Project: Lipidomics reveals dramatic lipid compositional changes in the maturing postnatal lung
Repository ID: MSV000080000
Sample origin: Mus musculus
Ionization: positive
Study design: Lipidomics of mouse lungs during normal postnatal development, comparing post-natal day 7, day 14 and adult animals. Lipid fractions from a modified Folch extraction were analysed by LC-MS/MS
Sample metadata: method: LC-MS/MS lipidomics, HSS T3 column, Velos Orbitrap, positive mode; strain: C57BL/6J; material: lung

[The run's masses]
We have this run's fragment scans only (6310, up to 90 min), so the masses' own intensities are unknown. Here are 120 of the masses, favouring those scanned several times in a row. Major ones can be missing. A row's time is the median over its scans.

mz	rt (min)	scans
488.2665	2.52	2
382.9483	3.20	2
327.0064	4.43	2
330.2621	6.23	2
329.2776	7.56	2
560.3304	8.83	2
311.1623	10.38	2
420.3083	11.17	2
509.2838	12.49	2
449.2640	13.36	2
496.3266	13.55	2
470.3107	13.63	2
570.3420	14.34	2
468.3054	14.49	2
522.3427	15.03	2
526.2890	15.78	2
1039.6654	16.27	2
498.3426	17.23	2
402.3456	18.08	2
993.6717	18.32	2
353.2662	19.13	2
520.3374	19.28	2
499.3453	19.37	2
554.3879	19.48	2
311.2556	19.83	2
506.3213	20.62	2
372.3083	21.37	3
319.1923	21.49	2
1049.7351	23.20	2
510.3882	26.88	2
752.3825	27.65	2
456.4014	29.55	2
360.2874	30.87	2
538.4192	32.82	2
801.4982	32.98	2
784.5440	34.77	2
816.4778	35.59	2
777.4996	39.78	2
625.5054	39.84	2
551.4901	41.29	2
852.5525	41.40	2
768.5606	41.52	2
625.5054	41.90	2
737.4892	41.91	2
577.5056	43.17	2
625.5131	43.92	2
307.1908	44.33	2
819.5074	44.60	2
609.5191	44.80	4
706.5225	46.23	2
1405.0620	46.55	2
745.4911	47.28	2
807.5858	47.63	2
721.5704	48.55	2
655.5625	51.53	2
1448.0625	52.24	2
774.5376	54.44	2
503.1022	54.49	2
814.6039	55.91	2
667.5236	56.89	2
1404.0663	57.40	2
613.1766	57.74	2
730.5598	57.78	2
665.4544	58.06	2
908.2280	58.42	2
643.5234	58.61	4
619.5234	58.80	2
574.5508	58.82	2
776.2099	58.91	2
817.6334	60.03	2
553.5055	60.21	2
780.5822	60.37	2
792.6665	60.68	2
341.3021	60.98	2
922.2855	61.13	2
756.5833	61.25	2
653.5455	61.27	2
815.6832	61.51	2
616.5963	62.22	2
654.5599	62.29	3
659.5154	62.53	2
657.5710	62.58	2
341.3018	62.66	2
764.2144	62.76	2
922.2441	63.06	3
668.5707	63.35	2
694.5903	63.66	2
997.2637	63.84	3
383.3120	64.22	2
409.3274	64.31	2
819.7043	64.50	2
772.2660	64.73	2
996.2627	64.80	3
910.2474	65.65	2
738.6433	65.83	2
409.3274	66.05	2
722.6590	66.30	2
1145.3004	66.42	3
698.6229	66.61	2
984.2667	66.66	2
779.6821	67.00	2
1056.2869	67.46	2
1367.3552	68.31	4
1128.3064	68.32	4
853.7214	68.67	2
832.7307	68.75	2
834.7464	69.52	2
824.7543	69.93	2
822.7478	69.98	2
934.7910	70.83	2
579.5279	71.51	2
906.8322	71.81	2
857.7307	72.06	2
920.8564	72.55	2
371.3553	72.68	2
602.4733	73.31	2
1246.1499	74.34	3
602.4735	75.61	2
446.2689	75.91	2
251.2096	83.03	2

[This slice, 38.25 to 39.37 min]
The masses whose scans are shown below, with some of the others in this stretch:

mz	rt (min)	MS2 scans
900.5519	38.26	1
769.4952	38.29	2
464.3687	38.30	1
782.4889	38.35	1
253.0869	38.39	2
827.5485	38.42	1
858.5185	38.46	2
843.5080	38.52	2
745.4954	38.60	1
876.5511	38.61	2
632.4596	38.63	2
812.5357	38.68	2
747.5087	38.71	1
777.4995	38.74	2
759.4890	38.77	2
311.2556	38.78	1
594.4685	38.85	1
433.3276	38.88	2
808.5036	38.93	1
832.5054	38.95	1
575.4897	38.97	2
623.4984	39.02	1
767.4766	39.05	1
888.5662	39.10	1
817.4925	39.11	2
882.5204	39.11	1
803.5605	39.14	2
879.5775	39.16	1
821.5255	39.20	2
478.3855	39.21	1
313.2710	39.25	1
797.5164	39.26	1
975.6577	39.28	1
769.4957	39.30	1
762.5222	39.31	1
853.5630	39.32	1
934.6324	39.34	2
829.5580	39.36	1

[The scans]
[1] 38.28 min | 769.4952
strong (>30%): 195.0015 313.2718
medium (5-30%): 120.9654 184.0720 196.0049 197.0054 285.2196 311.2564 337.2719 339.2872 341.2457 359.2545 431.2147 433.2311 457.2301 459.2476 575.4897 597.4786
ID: Best ion formula, uncertain: C42H74O10P+. (p = 0.51).
Assigned peaks: 459.2476 = C23H40O7P+ | 433.2311 = C21H38O7P+ | 359.2545 = C23H35O3+ | 341.2457 = C23H33O2+ | 339.2872 = C21H39O3+ | 337.2719 = C21H37O3+ | 313.2718 = C19H37O3+ | 311.2564 = C19H35O3+ | 285.2196 = C20H29O+

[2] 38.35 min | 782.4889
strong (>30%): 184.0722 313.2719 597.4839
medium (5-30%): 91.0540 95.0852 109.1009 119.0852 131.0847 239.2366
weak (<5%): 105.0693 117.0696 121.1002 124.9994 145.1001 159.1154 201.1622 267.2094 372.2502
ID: Level 3: PS 36:5 | C42H72NO10P | [M+H]+. Sum composition; the individual chains are not resolved.
Assigned peaks: 313.2719 = C19H37O3+ | 239.2366 = C16H31O+ | 201.1622 = C15H21+ | 159.1154 = C12H15+ | 131.0847 = C10H11+ | 119.0852 = C9H11+ | 109.1009 = C8H13+ | 95.0852 = C7H11+ | 91.0540 = C7H7+

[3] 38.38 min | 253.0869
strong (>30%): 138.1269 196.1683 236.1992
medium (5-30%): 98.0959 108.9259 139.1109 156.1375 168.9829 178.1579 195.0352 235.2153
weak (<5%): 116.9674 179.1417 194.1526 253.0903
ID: Low-mass fragments fit 139.1109 C9H15O+.

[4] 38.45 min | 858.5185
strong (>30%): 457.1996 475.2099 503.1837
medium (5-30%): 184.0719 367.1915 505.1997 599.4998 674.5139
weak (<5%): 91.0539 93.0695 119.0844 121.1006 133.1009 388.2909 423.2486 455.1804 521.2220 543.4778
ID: Best ion formula, uncertain: C46H78NNaO10P+. This scan alone may not settle the call. (p = 0.70).
Assigned peaks: 475.2099 = C25H34NO6P+• | 457.1996 = C29H29O5+ | 367.1915 = C26H25NO+• | 121.1006 = C9H13+

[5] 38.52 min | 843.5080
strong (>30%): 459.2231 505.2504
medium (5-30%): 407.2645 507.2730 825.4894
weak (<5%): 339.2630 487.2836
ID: Best ion formula, uncertain: C46H77NaO10P+.
Assigned peaks: 505.2504 = C22H43NaO9P+ | 407.2645 = C22H41NaO3P+

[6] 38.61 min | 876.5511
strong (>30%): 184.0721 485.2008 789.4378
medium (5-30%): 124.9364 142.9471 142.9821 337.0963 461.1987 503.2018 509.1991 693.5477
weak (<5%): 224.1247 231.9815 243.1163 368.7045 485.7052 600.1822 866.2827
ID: Best ion formula, uncertain: C45H83NO13P+. This ion alone may not settle the call.

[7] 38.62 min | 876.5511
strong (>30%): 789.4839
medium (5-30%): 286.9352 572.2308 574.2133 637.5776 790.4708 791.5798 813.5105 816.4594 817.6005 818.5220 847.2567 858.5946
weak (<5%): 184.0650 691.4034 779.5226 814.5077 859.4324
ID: Best ion formula, uncertain: C45H83NO13P+. This ion alone may not settle the call. (p = 0.66).
Assigned peaks: 790.4708 = C44H71O10P+• | 789.4839 = C41H74O12P+

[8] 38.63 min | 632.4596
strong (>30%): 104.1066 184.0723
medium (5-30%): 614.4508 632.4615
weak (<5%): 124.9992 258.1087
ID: Tentatively the lipid LPC 26:2 (C34H66NO7P, [M+H]+). (p = 0.69).
Assigned peaks: 632.4615 = C34H67NO7P+ (precursor) | 614.4508 = C34H65NO6P+ | 184.0723 = C5H15NO4P+ | 104.1066 = C5H14NO+

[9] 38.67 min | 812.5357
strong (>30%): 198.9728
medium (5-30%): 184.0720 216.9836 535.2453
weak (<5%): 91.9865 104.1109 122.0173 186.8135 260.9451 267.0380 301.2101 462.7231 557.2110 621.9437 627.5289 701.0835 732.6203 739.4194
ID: Best ion formula, uncertain: C44H79NO10P+. (p = 0.55).
Assigned peaks: 184.0720 = C5H15NO4P+

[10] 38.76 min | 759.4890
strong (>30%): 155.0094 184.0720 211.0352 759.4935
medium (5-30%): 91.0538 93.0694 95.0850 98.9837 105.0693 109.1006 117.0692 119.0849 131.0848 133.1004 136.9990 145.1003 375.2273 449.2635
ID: Tentative formulas, best first: C44H72O8P+, score 0.31. Low-mass fragments fit 145.1003 C11H13+, 133.1004 C10H13+, 131.0848 C10H11+, 119.0849 C9H11+, 117.0692 C9H9+, 109.1006 C8H13+, 105.0693 C8H9+, 95.0850 C7H11+, 93.0694 C7H9+, 91.0538 C7H7+.

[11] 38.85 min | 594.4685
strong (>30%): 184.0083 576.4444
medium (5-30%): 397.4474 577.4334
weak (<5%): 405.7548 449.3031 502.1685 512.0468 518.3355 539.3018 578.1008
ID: Best ion formula, uncertain: C35H64NO6+. Some main peaks are unassigned, so the spectrum may be mixed.

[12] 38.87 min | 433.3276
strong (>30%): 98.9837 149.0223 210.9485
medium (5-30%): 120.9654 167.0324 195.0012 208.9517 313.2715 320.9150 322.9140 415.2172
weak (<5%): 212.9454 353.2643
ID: Best ion formula, uncertain: C27H45O4+.

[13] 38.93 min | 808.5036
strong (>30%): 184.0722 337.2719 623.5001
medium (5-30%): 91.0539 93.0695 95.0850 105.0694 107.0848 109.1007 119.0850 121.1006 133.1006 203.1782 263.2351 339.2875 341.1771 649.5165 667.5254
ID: [M+H]+ of PS 38:6, C44H74NO10P (rule-based lipid annotation). Sum composition; the individual chains are not resolved.
Assigned peaks: 667.5254 = C43H71O5+ | 649.5165 = C43H69O4+ | 339.2875 = C21H39O3+ | 337.2719 = C21H37O3+ | 263.2351 = C18H31O+ | 203.1782 = C15H23+ | 133.1006 = C10H13+ | 121.1006 = C9H13+ | 119.0850 = C9H11+ | 109.1007 = C8H13+ | 107.0848 = C8H11+ | 105.0694 = C8H9+ | 95.0850 = C7H11+ | 93.0695 = C7H9+ | 91.0539 = C7H7+

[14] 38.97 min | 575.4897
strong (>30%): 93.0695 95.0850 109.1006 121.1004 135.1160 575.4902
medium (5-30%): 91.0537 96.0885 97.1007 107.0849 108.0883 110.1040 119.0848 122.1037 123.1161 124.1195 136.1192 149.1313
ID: Low-mass fragments fit 149.1313 C11H17+, 135.1160 C10H15+, 123.1161 C9H15+, 121.1004 C9H13+, 119.0848 C9H11+, 109.1006 C8H13+, 107.0849 C8H11+, 97.1007 C7H13+, 95.0850 C7H11+, 93.0695 C7H9+, 91.0537 C7H7+. Often a marker: 91.0537 (benzyl or tropylium); isomers are possible.

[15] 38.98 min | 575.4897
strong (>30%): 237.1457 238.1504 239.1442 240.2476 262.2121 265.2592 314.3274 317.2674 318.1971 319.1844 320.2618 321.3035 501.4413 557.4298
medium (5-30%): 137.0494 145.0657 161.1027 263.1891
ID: No confident match or formula.

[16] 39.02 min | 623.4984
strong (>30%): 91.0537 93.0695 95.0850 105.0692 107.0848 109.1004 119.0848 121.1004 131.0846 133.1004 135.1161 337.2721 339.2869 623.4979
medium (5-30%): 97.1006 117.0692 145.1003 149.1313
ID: Likely formula C41H68O5 ([M+H-H2O]+, ion C41H67O4+). (p = 0.94).
Assigned peaks: 623.4979 = C41H67O4+ (precursor) | 339.2869 = C21H39O3+ | 337.2721 = C21H37O3+ | 149.1313 = C11H17+ | 145.1003 = C11H13+ | 135.1161 = C10H15+ | 133.1004 = C10H13+ | 131.0846 = C10H11+ | 121.1004 = C9H13+ | 119.0848 = C9H11+ | 117.0692 = C9H9+ | 109.1004 = C8H13+ | 107.0848 = C8H11+ | 105.0692 = C8H9+ | 97.1006 = C7H13+ | 95.0850 = C7H11+ | 93.0695 = C7H9+ | 91.0537 = C7H7+

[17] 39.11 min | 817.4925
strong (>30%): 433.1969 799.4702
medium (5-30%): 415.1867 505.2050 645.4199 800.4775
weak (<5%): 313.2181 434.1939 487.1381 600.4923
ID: Best ion formula, uncertain: C44H75NaO10P+.
Assigned peaks: 645.4199 = C36H63NaO6P+

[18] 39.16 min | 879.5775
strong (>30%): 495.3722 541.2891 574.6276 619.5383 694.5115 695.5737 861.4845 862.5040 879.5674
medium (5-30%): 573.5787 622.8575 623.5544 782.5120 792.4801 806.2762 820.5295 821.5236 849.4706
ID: Best ion formula, uncertain: C48H84N2O10P+. This ion alone may not settle the call. (p = 0.54).
Assigned peaks: 820.5295 = C45H77N2O9P+• | 792.4801 = C43H71NO10P+ | 694.5115 = C40H73NO6P+ | 574.6276 = C40H80N+ | 541.2891 = C28H46O8P+

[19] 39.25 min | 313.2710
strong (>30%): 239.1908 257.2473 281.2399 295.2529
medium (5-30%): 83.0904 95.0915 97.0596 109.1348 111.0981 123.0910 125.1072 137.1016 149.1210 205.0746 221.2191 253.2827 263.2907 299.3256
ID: Best ion formula, uncertain: C19H37O3+. Some main peaks are unassigned, so the spectrum may be mixed.

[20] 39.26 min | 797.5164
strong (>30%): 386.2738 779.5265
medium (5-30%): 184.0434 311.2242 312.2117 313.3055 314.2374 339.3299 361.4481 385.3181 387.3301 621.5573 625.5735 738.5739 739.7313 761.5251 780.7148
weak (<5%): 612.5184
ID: Best ion formula, uncertain: C44H76O10P+. What was isolated is the M+2 isotope of that ion.

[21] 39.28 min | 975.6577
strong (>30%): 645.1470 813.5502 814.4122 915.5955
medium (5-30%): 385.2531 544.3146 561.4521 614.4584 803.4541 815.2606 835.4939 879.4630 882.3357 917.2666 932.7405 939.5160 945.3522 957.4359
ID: Best ion formula, uncertain: C58H91N2O10+. This ion alone may not settle the call.

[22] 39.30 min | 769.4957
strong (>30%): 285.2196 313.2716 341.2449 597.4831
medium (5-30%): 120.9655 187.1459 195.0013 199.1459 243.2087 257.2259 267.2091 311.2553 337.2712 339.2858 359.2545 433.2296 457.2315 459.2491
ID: Likely formula C42H73O10P ([M+H]+, ion C42H74O10P+). (p = 0.90). Likely class: Glycerophospholipids.
Assigned peaks: 459.2491 = C23H40O7P+ | 457.2315 = C23H38O7P+ | 359.2545 = C23H35O3+ | 337.2712 = C21H37O3+ | 313.2716 = C19H37O3+ | 311.2553 = C19H35O3+ | 285.2196 = C20H29O+ | 267.2091 = C20H27+ | 257.2259 = C19H29+ | 243.2087 = C18H27+

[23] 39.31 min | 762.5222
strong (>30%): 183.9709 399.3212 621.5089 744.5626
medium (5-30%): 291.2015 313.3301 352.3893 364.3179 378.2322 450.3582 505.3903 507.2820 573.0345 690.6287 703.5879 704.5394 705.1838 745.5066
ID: Best ion formula, uncertain: C40H77NO10P+. This ion alone may not settle the call.

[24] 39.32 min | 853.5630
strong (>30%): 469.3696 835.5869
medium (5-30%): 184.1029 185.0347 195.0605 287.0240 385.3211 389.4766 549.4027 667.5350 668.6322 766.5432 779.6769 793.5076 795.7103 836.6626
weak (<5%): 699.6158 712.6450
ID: Best ion formula, uncertain: C46H82N2O10P+. (p = 0.56).
Assigned peaks: 793.5076 = C43H74N2O9P+ | 668.6322 = C45H82NO2+ | 549.4027 = C33H58O4P+ | 195.0605 = C5H11N2O6+ | 185.0347 = C8H10O3P+

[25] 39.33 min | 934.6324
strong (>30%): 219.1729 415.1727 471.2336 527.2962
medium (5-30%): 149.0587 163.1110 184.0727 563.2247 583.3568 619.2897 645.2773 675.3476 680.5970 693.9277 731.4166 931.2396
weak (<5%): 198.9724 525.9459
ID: Tentatively CC(C)(C)c1cc(CCC(=O)OCC(CO)(COC(=O)CCc2cc(C(C)(C)C)c(O)c(C(C)(C)C)c2)COC(=O)CCc2cc(C(C)(C)C)c(O)c(C(C)(C)C)c2)cc(C(C)(C)C)c1O (C56H84O10, [M+NH4]+). (p = 0.68).
Ranked candidates for C56H84O10 [M+NH4]+: CC(C)(C)c1cc(CCC(=O)OCC(CO)(COC(=O)CCc2cc(C(C)(C)C)c(O)c(C(C)(C)C)c2)COC(=O)CCc2cc(C(C)(C)C)c(O)c(C(C)(C)C)c2)cc(C(C)(C)C)c1O: 68% | not listed: 32%
Assigned peaks: 680.5970 = C45H78NO3+ | 527.2962 = C31H43O7+ | 471.2336 = C27H35O7+ | 415.1727 = C23H27O7+ | 219.1729 = C15H23O+ | 163.1110 = C11H15O+ | 149.0587 = C9H9O2+

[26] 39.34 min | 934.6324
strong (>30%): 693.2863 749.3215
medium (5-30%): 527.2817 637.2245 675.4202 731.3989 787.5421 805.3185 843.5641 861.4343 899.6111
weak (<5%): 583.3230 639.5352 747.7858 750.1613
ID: Best ion formula, uncertain: C56H88NO10+. This scan alone may not settle the call. Some main peaks are unassigned, so the spectrum may be mixed.

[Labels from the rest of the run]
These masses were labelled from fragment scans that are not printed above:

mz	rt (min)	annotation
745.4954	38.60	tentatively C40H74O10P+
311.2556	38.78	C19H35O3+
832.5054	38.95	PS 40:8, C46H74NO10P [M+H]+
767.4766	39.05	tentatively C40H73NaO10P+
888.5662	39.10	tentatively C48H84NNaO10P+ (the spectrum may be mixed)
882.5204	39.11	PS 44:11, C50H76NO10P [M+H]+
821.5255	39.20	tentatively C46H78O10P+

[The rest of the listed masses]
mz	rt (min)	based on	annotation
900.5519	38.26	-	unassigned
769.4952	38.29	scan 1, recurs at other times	tentatively C42H74O10P+ (perhaps background, or a peak's tail)
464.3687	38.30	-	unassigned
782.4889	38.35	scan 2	PS 36:5, C42H72NO10P [M+H]+
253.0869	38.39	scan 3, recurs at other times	unassigned (perhaps background, or a peak's tail)
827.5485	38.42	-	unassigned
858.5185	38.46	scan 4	tentatively C46H78NNaO10P+
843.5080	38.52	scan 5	tentatively C46H77NaO10P+
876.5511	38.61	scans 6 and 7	tentatively C45H83NO13P+
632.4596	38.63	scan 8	tentatively LPC 26:2, C34H66NO7P [M+H]+
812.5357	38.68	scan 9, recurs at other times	tentatively C44H79NO10P+ (perhaps background, or a peak's tail)
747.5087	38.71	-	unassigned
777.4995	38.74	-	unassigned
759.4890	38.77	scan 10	unassigned
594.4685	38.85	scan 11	tentatively C35H64NO6+ (the spectrum may be mixed)
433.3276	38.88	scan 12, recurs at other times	tentatively C27H45O4+ (perhaps background, or a peak's tail)
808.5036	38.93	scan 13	PS 38:6, C44H74NO10P [M+H]+
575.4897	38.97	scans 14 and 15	unassigned
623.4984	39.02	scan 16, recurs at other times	probably C41H68O5 [M+H-H2O]+ (perhaps background, or a peak's tail)
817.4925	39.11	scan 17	tentatively C44H75NaO10P+
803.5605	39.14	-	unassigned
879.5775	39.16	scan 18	tentatively C48H84N2O10P+
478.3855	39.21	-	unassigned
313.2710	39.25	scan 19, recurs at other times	tentatively C19H37O3+ (the spectrum may be mixed) (perhaps background, or a peak's tail)
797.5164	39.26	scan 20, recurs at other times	perhaps an isotope peak of C44H76O10P+ (perhaps background, or a peak's tail)
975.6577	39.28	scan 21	tentatively C58H91N2O10+
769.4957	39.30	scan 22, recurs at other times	probably C42H73O10P [M+H]+ (perhaps background, or a peak's tail)
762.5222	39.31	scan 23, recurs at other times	tentatively C40H77NO10P+ (perhaps background, or a peak's tail)
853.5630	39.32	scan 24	tentatively C46H82N2O10P+
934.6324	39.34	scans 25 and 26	tentatively CC(C)(C)c1cc(CCC(=O)OCC(CO)(COC(=O)CCc2cc(C(C)(C)C)c(O)c(C(C)(C)C)c2)COC(=O)CCc2cc(C(C)(C)C)c(O)c(C(C)(C)C)c2)cc(C(C)(C)C)c1O, C56H84O10 [M+NH4]+, usually a lab contaminant
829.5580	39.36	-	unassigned